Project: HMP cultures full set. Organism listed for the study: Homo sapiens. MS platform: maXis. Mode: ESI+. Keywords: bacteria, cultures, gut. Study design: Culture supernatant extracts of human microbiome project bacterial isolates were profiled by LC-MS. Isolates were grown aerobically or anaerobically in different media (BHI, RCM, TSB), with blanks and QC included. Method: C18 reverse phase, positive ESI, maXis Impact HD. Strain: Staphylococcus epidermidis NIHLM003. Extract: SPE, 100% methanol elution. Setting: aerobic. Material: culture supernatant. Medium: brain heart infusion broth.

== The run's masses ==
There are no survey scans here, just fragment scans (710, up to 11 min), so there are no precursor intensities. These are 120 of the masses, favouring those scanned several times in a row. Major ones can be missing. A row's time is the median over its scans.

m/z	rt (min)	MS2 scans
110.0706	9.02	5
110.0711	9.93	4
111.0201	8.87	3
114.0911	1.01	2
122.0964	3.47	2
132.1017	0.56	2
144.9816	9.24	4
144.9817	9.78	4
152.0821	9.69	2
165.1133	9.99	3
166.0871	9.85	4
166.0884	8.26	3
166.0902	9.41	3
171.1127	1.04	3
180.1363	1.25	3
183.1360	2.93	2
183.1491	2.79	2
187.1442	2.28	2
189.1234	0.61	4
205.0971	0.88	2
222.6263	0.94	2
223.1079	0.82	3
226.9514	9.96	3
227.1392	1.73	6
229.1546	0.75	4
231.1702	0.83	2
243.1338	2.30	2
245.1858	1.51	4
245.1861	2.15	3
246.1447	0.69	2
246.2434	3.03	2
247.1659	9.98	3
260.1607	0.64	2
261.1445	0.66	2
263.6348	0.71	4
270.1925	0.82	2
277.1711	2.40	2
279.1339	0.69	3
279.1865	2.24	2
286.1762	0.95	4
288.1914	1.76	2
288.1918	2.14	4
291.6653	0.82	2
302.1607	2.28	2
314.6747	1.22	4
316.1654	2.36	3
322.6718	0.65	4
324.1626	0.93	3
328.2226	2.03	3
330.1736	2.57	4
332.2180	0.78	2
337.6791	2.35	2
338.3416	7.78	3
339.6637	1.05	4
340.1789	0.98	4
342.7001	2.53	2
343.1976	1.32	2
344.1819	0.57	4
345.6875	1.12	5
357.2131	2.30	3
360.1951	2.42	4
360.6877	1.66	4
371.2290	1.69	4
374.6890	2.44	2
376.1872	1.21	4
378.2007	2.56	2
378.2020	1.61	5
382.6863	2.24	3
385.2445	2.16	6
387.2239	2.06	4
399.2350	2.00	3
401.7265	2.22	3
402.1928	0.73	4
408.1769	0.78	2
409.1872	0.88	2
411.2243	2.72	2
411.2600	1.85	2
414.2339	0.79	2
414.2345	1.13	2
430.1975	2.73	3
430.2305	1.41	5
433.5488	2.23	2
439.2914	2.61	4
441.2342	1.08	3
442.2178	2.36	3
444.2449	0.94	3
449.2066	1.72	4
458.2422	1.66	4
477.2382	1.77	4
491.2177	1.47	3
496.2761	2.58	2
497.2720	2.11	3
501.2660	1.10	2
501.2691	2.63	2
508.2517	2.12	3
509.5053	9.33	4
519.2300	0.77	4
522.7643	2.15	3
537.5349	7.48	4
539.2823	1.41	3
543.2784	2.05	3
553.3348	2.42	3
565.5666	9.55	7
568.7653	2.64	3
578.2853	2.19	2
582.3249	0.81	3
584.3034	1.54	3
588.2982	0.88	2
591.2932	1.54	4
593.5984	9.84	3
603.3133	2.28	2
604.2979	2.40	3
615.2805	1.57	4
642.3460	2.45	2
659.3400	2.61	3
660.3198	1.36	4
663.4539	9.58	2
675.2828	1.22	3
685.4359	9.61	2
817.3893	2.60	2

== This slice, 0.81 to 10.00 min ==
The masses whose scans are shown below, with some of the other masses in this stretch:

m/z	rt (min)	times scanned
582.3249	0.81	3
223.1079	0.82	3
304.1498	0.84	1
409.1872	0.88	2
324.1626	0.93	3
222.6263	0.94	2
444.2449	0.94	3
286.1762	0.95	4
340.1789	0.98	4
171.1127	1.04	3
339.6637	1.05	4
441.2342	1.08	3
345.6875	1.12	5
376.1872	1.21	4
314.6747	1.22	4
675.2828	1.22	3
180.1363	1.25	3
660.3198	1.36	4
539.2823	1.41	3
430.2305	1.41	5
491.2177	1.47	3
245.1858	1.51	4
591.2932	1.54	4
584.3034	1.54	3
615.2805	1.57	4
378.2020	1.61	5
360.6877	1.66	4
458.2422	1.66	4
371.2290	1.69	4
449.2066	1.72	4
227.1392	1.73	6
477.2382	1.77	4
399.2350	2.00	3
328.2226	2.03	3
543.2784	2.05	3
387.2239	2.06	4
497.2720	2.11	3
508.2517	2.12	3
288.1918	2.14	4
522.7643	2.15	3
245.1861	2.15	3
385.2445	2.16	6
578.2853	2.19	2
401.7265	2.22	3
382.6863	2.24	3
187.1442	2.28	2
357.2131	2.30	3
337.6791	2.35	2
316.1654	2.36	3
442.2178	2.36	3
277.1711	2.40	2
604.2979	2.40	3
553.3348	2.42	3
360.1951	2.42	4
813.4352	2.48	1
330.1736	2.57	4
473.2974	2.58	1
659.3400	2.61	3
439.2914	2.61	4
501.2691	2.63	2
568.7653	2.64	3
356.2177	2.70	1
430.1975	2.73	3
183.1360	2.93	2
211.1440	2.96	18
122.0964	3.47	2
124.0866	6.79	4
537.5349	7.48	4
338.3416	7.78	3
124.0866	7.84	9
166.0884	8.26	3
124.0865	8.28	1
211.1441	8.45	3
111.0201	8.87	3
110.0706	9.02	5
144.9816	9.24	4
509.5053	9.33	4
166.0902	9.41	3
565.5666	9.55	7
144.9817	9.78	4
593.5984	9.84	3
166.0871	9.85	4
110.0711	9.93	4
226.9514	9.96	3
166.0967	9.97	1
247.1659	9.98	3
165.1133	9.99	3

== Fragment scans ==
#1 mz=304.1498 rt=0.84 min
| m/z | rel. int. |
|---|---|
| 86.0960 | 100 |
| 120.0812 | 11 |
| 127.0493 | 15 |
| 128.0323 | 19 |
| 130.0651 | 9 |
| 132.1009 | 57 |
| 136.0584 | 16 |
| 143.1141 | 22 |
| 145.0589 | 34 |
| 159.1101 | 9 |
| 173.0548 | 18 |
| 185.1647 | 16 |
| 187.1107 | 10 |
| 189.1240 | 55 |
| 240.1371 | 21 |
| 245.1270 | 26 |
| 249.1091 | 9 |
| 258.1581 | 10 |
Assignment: Likely formula C12H21N3O6 ([M+H]+, ion C12H22N3O6+). Confidence 0.99.
Peak assignments:
86.0960 C5H12N+
120.0812 C8H10N+
127.0493 C5H7N2O2+
130.0651 C9H8N+
132.1009 C6H14NO2+
173.0548 C6H9N2O4+
185.1647 C10H21N2O+
189.1240 C8H17N2O3+
249.1091 C9H17N2O6+ loss of C3H5N
Candidates for C12H21N3O6 [M+H]+, with the chance of each:
Asp-Gly-Ile, CCC(C)C(NC(=O)CNC(=O)C(N)CC(=O)O)C(=O)O (15%)
Asp-Gly-Leu, CC(C)CC(NC(=O)CNC(=O)C(N)CC(=O)O)C(=O)O (10%)
something else (75%)

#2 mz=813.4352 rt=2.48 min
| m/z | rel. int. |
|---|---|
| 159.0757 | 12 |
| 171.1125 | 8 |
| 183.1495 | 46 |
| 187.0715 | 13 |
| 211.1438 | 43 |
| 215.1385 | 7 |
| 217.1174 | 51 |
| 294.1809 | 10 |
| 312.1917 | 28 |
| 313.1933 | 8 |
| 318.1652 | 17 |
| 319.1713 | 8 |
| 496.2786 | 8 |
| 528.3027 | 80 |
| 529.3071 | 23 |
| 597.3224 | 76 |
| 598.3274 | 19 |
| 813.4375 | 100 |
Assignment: Likely formula C36H60N8O13 ([M+H]+, ion C36H61N8O13+). Confidence 0.92.
Peak assignments:
159.0757 C6H11N2O3+
171.1125 C8H15N2O2+
183.1495 C10H19N2O+
211.1438 C11H19N2O2+
215.1385 C10H19N2O3+
294.1809 C15H24N3O3+
813.4375 C36H61N8O13+ precursor

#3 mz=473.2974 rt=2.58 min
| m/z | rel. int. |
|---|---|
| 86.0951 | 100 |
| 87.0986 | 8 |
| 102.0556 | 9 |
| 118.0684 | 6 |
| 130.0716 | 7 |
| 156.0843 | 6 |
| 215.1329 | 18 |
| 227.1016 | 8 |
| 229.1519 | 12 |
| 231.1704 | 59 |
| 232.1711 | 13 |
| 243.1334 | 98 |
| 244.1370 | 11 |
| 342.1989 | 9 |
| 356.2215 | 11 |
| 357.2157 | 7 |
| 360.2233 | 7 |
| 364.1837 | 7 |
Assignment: Likely formula C22H40N4O7 ([M+H]+, ion C22H41N4O7+). Confidence 0.95.
Peak assignments:
86.0951 C5H12N+
102.0556 C4H8NO2+
227.1016 C10H15N2O4+
231.1704 C11H23N2O3+
243.1334 C11H19N2O4+
342.1989 C16H28N3O5+
356.2215 C20H28N4O2+•
357.2157 C21H29N2O3+

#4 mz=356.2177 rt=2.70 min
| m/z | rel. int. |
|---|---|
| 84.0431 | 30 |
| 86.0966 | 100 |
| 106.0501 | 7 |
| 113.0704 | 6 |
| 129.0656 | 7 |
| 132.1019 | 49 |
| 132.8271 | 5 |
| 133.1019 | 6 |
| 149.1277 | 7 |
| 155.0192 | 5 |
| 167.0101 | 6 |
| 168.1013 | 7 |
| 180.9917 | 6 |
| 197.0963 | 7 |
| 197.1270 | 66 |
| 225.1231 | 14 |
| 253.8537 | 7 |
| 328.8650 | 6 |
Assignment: Ion formula C17H30N3O5+; adduct and structure open. Confidence 1.00.
Peak assignments:
84.0431 C4H6NO+
86.0966 C5H12N+
106.0501 C3H8NO3+
113.0704 C5H9N2O+
129.0656 C5H9N2O2+
132.1019 C6H14NO2+
133.1019 C10H13+
149.1277 C6H17N2O2+
168.1013 C9H14NO2+
197.0963 C14H13O+
197.1270 C10H17N2O2+
225.1231 C11H17N2O3+

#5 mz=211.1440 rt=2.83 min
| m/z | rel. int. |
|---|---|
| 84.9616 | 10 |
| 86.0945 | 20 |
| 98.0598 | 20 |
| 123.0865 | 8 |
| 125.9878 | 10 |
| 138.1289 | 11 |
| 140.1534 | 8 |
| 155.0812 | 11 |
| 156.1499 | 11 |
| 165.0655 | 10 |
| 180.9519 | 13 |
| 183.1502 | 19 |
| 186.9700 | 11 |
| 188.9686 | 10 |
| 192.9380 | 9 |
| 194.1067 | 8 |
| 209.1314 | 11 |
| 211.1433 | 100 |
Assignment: Ion formula C11H19N2O2+; adduct and structure open.

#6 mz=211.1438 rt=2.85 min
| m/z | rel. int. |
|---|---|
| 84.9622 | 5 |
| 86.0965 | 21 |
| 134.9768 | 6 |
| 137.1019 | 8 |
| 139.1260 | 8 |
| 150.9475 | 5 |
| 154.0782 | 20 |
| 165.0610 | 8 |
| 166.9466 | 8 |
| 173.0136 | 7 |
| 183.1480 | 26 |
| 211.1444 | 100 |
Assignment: Likely formula C11H18N2O2 ([M+H]+, ion C11H19N2O2+).

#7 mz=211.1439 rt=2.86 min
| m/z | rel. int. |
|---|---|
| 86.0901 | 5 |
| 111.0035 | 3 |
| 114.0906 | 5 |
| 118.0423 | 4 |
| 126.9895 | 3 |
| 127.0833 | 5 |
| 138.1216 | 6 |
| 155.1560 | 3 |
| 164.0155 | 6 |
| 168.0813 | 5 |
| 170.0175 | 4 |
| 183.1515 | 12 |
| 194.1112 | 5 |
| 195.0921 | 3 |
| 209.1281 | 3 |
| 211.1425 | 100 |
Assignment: Tentative composition C11H19N2O2+.

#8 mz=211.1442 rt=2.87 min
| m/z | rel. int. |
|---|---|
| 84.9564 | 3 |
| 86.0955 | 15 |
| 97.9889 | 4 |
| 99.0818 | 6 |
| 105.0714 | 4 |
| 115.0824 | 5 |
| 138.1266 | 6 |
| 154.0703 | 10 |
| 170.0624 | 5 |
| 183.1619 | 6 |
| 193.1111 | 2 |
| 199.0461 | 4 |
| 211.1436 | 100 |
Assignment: Likely formula C11H18N2O2 ([M+H]+, ion C11H19N2O2+).

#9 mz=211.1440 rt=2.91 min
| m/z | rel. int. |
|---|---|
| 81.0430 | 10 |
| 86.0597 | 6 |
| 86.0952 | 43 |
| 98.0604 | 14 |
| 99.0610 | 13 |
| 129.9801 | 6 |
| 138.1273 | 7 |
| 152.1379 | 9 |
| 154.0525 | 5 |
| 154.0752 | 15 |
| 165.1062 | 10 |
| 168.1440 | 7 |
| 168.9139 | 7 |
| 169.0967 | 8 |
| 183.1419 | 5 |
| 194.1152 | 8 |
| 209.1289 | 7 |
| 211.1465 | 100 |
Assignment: Precursor loses C3H6 to 169.0967. Fragments with one fitting formula: 138.1273 C9H16N+, 98.0604 C5H8NO+, 86.0952 C5H12N+, 86.0597 C4H8NO+. Often a marker: 86.0952 (leucine or isoleucine immonium); isomers are possible.

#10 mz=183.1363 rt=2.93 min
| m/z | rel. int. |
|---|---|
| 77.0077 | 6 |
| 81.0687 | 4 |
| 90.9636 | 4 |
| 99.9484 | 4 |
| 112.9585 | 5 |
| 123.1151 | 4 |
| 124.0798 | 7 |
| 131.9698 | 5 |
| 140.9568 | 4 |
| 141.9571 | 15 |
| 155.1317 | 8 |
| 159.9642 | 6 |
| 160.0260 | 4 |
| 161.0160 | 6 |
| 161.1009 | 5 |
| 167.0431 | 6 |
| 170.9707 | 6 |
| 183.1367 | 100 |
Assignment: Ion formula C11H19O2+; adduct and structure open. May be an in-source fragment.

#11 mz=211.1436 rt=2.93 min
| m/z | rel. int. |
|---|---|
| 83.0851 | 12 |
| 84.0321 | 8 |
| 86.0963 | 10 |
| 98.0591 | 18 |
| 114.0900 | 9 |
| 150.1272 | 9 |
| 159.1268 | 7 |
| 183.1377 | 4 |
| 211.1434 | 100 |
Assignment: [M+H]+ of C11H18N2O2; a weak lead is Cyclo(proline-leucine), CC(C)CC1NC(=O)C2CCCN2C1=O or something close to it. Confidence 0.69.
Peak assignments:
83.0851 C6H11+
86.0963 C5H12N+
98.0591 C5H8NO+
114.0900 C6H12NO+ loss of C5H7NO
150.1272 C10H16N+ loss of CH3NO2
211.1434 C11H19N2O2+ precursor

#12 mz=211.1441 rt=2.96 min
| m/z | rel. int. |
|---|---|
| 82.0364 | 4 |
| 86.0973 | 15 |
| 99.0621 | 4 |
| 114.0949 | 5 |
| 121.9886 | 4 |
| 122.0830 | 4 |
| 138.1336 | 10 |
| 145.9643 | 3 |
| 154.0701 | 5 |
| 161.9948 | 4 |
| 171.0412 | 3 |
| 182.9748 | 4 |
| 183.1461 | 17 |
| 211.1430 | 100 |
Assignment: Likely formula C11H18N2O2 ([M+H]+, ion C11H19N2O2+).

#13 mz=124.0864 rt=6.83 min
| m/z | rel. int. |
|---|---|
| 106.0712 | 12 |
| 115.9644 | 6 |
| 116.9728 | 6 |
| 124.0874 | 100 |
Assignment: Tentative composition C6H10N3+.

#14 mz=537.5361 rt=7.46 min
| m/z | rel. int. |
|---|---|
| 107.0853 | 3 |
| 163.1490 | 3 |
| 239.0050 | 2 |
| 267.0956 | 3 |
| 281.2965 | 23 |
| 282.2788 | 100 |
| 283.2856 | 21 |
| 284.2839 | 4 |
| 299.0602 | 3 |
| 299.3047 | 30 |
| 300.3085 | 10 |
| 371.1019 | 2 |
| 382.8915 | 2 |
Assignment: [M+H]+ of C34H68N2O2; a weak lead is N-[2-(hexadecanoylamino)ethyl]hexadecanamide, CCCCCCCCCCCCCCCC(=O)NCCNC(=O)CCCCCCCCCCCCCCC or something close to it. Confidence 0.63. Likely class: Fatty Acyls. A better scan would help confirm this.
Peak assignments:
282.2788 C18H36NO+
299.3047 C18H39N2O+

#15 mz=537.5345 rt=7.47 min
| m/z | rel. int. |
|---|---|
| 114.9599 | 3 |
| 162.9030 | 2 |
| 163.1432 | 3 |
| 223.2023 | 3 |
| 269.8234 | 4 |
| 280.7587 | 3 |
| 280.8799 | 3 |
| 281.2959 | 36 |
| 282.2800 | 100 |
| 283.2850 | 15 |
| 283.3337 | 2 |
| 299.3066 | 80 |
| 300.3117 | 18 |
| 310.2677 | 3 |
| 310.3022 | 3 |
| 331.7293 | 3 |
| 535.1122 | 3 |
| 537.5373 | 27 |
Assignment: [M+H]+ of C34H68N2O2; a weak lead is N-[2-(hexadecanoylamino)ethyl]hexadecanamide, CCCCCCCCCCCCCCCC(=O)NCCNC(=O)CCCCCCCCCCCCCCC or something close to it. Confidence 0.65. Likely class: Fatty Acyls.
Peak assignments:
281.2959 C18H37N2+
282.2800 C18H36NO+
299.3066 C18H39N2O+
537.5373 C34H69N2O2+ precursor

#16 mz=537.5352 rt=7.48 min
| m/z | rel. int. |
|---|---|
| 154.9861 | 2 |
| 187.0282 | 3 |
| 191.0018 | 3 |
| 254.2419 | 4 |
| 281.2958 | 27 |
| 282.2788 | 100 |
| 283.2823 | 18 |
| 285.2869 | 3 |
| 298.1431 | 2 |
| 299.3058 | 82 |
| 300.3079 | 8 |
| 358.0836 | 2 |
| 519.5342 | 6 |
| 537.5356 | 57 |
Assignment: [M+H]+ of C34H68N2O2; a weak lead is N-[2-(hexadecanoylamino)ethyl]hexadecanamide, CCCCCCCCCCCCCCCC(=O)NCCNC(=O)CCCCCCCCCCCCCCC or something close to it. Confidence 0.63. Likely class: Fatty Acyls. A better scan would help confirm this.
Peak assignments:
281.2958 C18H37N2+
282.2788 C18H36NO+
299.3058 C18H39N2O+
537.5356 C34H69N2O2+ precursor

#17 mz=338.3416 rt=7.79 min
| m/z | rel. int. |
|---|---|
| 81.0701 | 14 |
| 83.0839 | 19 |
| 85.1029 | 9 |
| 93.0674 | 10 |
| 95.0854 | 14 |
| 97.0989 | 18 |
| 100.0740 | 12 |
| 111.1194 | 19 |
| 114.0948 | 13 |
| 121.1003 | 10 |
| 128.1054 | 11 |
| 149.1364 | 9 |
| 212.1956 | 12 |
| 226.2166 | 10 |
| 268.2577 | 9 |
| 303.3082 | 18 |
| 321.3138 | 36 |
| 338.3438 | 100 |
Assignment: Precursor loses NH3 to 321.3138. Fragments with one fitting formula: 95.0854 C7H11+, 81.0701 C6H9+.

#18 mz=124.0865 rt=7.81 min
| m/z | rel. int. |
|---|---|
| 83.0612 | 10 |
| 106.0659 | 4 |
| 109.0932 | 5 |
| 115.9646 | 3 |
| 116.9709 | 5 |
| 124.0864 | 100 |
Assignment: Tentative composition C6H10N3+.

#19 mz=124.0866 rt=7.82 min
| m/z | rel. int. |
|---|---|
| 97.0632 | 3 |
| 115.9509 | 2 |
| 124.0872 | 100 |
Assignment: Likely formula C6H9N3 ([M+H]+, ion C6H10N3+). A better scan would help confirm this. Confidence 0.86.
Candidates for C6H9N3 [M+H]+, with the chance of each:
2-amino-4,6-dimethylpyrimidine, Cc1cc(C)nc(N)n1 (31%)
1,5-dimethyl-3H-pyrazole-2-carbonitrile, CC1=CCN(C#N)N1C (5%)
something else (64%)

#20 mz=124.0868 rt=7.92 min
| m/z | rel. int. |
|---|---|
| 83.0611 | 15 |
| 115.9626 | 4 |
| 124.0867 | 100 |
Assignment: Ion formula C6H10N3+; adduct and structure open. A better scan would help confirm this. Confidence 0.94.
Peak assignments:
83.0611 C4H7N2+ loss of C2H3N
124.0867 C6H10N3+ precursor

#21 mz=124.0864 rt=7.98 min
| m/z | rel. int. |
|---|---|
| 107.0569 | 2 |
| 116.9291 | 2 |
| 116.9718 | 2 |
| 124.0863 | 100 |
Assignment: Likely formula C6H9N3 ([M+H]+, ion C6H10N3+).

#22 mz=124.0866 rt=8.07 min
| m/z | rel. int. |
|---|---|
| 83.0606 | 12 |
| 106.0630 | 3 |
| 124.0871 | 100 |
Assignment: Ion formula C6H10N3+; adduct and structure open. Confidence 0.98. Likely class: Diazines. A better scan would help confirm this.
Peak assignments:
83.0606 C4H7N2+ loss of C2H3N
124.0871 C6H10N3+ precursor

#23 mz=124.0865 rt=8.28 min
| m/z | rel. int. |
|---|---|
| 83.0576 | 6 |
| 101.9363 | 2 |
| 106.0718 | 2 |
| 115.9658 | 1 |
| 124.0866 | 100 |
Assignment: Tentative composition C6H10N3+.

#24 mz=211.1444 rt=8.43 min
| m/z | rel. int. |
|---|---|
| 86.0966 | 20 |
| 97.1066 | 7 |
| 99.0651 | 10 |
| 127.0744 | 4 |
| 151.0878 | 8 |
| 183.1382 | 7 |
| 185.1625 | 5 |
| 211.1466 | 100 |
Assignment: Fragments with one fitting formula: 86.0966 C5H12N+. Often a marker: 86.0966 (leucine or isoleucine immonium); isomers are possible.

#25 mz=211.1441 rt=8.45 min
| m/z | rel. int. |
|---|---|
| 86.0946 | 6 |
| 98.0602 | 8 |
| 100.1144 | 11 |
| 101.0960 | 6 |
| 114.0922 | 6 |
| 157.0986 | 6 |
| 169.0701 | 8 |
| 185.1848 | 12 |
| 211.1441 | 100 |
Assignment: Likely formula C11H18N2O2 ([M+H]+, ion C11H19N2O2+).

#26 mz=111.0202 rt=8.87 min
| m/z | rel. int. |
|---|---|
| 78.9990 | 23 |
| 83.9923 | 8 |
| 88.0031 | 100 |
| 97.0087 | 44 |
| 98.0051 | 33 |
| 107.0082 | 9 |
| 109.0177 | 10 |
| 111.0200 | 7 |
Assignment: Tentative composition C2H8O3P+. A better scan would help confirm this. Some main peaks are unassigned, so the spectrum may be mixed.

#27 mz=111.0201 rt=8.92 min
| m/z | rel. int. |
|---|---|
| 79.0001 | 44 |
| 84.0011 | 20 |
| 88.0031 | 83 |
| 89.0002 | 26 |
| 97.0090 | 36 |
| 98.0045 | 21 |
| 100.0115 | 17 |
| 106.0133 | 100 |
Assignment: Tentative composition C2H8O3P+. A better scan would help confirm this. Some main peaks are unassigned, so the spectrum may be mixed.

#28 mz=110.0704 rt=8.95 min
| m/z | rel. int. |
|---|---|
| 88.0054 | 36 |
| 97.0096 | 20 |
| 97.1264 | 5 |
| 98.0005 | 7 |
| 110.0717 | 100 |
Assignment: Ion formula C5H8N3+; adduct and structure open. A better scan would help confirm this.

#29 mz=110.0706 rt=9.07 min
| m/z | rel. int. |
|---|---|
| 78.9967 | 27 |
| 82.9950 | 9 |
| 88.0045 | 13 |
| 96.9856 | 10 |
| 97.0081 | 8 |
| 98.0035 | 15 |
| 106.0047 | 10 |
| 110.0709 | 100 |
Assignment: Likely formula C5H7N3 ([M+H]+, ion C5H8N3+).

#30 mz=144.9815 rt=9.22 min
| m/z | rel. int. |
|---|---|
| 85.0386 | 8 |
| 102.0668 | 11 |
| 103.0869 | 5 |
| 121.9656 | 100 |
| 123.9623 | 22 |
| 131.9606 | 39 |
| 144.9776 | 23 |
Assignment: Likely inorganic or metal-containing ion. Confidence 0.80.

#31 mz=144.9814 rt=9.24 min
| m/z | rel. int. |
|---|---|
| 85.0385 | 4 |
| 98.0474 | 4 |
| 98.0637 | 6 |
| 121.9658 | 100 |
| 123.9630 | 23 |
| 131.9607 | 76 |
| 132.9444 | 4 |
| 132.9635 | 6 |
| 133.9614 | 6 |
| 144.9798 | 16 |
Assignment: Likely inorganic or metal-containing ion. Confidence 0.80.

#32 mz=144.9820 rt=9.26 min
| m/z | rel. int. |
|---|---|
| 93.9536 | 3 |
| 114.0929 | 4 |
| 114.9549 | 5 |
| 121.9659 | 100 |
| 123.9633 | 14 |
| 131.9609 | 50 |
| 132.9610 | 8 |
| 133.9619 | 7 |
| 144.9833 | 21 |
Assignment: Likely inorganic or metal-containing ion. Confidence 0.80.

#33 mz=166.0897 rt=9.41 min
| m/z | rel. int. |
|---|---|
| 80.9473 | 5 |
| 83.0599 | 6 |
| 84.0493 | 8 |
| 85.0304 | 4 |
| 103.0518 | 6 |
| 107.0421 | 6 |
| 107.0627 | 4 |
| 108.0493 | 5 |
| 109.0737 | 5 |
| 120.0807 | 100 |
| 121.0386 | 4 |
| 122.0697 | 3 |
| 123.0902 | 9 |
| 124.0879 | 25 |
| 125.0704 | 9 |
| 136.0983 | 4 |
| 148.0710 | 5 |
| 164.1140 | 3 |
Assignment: Unknown.

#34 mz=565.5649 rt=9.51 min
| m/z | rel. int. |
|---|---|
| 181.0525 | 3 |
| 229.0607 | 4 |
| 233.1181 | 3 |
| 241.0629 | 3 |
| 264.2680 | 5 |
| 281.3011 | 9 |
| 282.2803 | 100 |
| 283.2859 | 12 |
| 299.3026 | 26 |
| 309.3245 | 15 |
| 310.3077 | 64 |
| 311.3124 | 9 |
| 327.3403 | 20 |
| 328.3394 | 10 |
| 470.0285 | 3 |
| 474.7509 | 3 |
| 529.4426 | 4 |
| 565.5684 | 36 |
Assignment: Likely N-[2-(hexadecanoylamino)ethyl]octadecanamide, CCCCCCCCCCCCCCCCCC(=O)NCCNC(=O)CCCCCCCCCCCCCCC or a close isomer (C36H72N2O2, [M+H]+). Confidence 0.71.
Peak assignments:
264.2680 C18H34N+
282.2803 C18H36NO+
299.3026 C18H39N2O+
309.3245 C20H41N2+
310.3077 C20H40NO+
565.5684 C36H73N2O2+ precursor

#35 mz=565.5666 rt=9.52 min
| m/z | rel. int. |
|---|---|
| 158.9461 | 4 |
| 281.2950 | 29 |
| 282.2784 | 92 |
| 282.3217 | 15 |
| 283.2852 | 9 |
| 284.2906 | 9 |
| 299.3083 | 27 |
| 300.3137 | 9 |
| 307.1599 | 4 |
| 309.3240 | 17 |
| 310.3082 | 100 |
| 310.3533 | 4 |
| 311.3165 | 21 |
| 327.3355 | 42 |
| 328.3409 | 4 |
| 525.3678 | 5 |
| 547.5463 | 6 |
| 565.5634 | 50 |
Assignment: Likely N-[2-(hexadecanoylamino)ethyl]octadecanamide, CCCCCCCCCCCCCCCCCC(=O)NCCNC(=O)CCCCCCCCCCCCCCC or a close isomer (C36H72N2O2, [M+H]+). Confidence 0.71.
Peak assignments:
281.2950 C18H37N2+
282.2784 C18H36NO+
309.3240 C20H41N2+
310.3082 C20H40NO+
327.3355 C20H43N2O+
565.5634 C36H73N2O2+ precursor

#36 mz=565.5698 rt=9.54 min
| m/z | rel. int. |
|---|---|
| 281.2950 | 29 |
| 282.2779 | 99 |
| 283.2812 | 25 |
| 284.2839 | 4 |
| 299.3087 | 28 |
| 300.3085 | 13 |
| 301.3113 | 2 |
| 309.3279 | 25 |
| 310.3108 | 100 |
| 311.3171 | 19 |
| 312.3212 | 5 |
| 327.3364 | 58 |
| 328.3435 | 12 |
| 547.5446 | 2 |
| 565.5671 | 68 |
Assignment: Likely N-[2-(hexadecanoylamino)ethyl]octadecanamide, CCCCCCCCCCCCCCCCCC(=O)NCCNC(=O)CCCCCCCCCCCCCCC or a close isomer (C36H72N2O2, [M+H]+). Confidence 0.72.
Peak assignments:
281.2950 C18H37N2+
282.2779 C18H36NO+
309.3279 C20H41N2+
310.3108 C20H40NO+
327.3364 C20H43N2O+
565.5671 C36H73N2O2+ precursor

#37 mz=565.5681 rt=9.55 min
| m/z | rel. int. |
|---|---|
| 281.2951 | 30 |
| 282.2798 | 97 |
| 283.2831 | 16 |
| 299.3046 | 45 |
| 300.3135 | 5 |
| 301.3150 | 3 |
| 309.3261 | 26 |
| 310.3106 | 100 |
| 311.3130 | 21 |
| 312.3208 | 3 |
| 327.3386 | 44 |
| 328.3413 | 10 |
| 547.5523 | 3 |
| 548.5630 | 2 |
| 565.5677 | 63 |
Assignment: Likely N-[2-(hexadecanoylamino)ethyl]octadecanamide, CCCCCCCCCCCCCCCCCC(=O)NCCNC(=O)CCCCCCCCCCCCCCC or a close isomer (C36H72N2O2, [M+H]+). Confidence 0.73. Likely class: Fatty Acyls.
Peak assignments:
281.2951 C18H37N2+
282.2798 C18H36NO+
299.3046 C18H39N2O+
309.3261 C20H41N2+
310.3106 C20H40NO+
565.5677 C36H73N2O2+ precursor

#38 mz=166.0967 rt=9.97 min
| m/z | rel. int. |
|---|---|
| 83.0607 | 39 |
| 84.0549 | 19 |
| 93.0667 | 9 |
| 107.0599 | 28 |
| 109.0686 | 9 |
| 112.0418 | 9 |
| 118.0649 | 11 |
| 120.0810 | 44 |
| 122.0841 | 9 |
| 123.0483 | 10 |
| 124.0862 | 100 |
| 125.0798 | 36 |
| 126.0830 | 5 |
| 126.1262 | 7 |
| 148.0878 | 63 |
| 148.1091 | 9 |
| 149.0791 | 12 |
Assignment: Likely formula C8H11N3O ([M+H]+, ion C8H12N3O+). Confidence 0.90.
Peak assignments:
83.0607 C4H7N2+ loss of C4H5NO
84.0549 C3H6N3+ loss of C5H6O
107.0599 C6H7N2+ loss of C2H5NO
124.0862 C6H10N3+ loss of C2H2O
Candidates for C8H11N3O [M+H]+, with the chance of each:
N-(2,4-diaminophenyl)acetamide, CC(=O)Nc1ccc(N)cc1N (10%)
something else (90%)

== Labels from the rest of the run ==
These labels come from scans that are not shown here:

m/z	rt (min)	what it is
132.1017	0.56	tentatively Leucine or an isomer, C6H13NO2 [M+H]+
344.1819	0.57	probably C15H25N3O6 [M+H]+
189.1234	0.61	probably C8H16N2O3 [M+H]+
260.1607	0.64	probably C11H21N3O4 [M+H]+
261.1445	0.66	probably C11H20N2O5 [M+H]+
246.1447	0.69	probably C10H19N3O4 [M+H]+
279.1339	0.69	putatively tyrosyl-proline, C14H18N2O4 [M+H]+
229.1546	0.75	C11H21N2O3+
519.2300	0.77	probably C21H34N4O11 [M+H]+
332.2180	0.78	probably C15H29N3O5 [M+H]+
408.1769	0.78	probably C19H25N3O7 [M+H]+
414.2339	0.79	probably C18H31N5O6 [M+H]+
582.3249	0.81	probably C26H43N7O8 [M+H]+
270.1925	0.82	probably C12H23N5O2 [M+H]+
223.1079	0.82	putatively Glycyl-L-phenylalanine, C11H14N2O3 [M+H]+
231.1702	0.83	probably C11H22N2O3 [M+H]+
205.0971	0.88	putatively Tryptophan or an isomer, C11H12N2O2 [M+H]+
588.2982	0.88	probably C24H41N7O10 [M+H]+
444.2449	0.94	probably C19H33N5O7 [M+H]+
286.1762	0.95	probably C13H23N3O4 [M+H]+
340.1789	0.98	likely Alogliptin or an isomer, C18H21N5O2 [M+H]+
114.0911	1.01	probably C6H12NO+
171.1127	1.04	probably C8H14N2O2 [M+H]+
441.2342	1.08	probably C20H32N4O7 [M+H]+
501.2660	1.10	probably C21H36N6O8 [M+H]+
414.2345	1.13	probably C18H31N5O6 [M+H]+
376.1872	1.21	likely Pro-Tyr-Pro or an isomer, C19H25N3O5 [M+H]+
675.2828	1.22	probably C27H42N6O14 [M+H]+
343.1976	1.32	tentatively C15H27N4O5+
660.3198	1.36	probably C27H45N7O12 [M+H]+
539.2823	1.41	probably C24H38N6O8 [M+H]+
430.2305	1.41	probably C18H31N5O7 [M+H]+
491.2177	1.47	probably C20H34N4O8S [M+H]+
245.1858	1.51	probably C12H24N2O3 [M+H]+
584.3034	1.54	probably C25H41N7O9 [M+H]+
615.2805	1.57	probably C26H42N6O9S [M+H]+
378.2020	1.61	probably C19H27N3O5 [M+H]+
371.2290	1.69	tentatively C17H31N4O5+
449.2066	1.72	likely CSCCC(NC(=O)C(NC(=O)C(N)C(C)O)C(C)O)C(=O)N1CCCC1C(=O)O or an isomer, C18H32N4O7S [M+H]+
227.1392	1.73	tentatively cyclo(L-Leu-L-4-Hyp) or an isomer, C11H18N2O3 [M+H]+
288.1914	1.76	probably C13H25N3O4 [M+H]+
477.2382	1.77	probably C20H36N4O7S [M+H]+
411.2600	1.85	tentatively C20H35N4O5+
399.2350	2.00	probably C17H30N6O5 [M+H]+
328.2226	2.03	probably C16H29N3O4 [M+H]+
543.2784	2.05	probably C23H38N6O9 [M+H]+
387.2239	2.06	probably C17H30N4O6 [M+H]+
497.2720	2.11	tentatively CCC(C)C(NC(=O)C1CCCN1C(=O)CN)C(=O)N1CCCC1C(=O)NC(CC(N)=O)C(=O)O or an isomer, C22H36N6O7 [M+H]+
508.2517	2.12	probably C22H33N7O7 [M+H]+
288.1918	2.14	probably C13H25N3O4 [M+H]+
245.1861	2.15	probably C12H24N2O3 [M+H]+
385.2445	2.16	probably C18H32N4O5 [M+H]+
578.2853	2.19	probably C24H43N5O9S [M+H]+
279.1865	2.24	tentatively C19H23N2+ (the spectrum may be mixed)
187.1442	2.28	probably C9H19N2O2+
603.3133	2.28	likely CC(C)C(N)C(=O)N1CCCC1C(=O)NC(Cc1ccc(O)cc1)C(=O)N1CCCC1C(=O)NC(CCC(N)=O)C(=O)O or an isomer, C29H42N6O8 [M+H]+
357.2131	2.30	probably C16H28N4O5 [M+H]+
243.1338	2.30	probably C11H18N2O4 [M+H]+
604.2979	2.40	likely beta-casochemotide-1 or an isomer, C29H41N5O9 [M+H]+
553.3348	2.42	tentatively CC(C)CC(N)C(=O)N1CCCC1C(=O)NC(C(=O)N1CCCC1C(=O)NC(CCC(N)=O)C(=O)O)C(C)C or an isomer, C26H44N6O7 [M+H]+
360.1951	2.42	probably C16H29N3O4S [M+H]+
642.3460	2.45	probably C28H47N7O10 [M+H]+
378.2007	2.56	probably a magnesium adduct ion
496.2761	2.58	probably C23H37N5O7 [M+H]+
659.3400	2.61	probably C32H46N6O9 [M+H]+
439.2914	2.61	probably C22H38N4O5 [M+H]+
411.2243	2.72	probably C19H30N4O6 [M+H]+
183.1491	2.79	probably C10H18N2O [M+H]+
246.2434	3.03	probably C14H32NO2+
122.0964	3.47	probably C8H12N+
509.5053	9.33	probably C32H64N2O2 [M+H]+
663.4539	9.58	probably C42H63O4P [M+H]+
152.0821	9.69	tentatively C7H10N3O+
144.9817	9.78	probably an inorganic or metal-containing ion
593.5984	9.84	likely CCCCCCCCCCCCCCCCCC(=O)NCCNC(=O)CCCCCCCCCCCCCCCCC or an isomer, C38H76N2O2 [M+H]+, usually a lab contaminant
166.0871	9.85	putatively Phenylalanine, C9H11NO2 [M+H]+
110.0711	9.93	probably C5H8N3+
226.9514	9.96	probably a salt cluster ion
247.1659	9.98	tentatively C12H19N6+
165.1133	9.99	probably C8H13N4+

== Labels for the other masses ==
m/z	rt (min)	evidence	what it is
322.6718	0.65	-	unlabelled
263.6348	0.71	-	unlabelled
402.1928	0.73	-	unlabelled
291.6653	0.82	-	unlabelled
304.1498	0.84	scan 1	probably C12H21N3O6 [M+H]+
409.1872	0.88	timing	probably [2M+H]+ of the molecule that gives 205.0971 (putatively Tryptophan or an isomer)
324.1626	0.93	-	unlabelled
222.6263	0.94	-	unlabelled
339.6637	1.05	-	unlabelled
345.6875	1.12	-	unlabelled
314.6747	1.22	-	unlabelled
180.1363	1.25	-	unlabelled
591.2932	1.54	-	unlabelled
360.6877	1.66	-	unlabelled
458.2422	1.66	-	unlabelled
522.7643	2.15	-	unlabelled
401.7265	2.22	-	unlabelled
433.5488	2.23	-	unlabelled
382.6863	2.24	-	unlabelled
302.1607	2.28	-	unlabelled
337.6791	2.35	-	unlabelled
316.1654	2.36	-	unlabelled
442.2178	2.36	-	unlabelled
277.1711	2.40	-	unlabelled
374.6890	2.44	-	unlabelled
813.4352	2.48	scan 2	probably C36H60N8O13 [M+H]+
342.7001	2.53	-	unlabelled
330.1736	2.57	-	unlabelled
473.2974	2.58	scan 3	probably C22H40N4O7 [M+H]+
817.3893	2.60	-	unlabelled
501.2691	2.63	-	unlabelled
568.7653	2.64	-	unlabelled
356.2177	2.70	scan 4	C17H30N3O5+
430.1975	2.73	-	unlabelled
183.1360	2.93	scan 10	probably C11H19O2+
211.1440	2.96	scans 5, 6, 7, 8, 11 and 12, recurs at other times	tentatively Cyclo(proline-leucine) or an isomer, C11H18N2O2 [M+H]+ (perhaps background, or a peak's tail)
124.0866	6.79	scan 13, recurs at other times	tentatively C6H10N3+ (perhaps background, or a peak's tail)
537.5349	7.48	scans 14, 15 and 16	tentatively N-[2-(hexadecanoylamino)ethyl]hexadecanamide or an isomer, C34H68N2O2 [M+H]+, usually a lab contaminant
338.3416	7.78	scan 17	unlabelled
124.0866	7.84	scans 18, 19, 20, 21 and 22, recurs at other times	probably C6H9N3 [M+H]+ (perhaps background, or a peak's tail)
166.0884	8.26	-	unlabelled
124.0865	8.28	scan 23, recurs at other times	tentatively C6H10N3+ (perhaps background, or a peak's tail)
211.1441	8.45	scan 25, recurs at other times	probably C11H18N2O2 [M+H]+ (perhaps background, or a peak's tail)
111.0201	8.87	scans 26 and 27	tentatively C2H8O3P+ (the spectrum may be mixed)
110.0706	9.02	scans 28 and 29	probably C5H7N3 [M+H]+
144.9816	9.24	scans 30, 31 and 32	probably an inorganic or metal-containing ion
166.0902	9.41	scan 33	unlabelled
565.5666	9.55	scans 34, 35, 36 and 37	likely N-[2-(hexadecanoylamino)ethyl]octadecanamide or an isomer, C36H72N2O2 [M+H]+, usually a lab contaminant
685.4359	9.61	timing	probably [M+Na]+ of the molecule that gives 663.4539 (C42H63O4P)
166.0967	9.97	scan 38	probably C8H11N3O [M+H]+

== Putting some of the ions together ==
- At 0.88 min, 2 masses probably come from one molecule, putatively Tryptophan or an isomer (C11H12N2O2): 205.0971 [M+H]+ and 409.1872 [2M+H]+.
- At 9.58 min, 2 masses probably come from one molecule, C42H63O4P: 663.4539 [M+H]+ and 685.4359 [M+Na]+.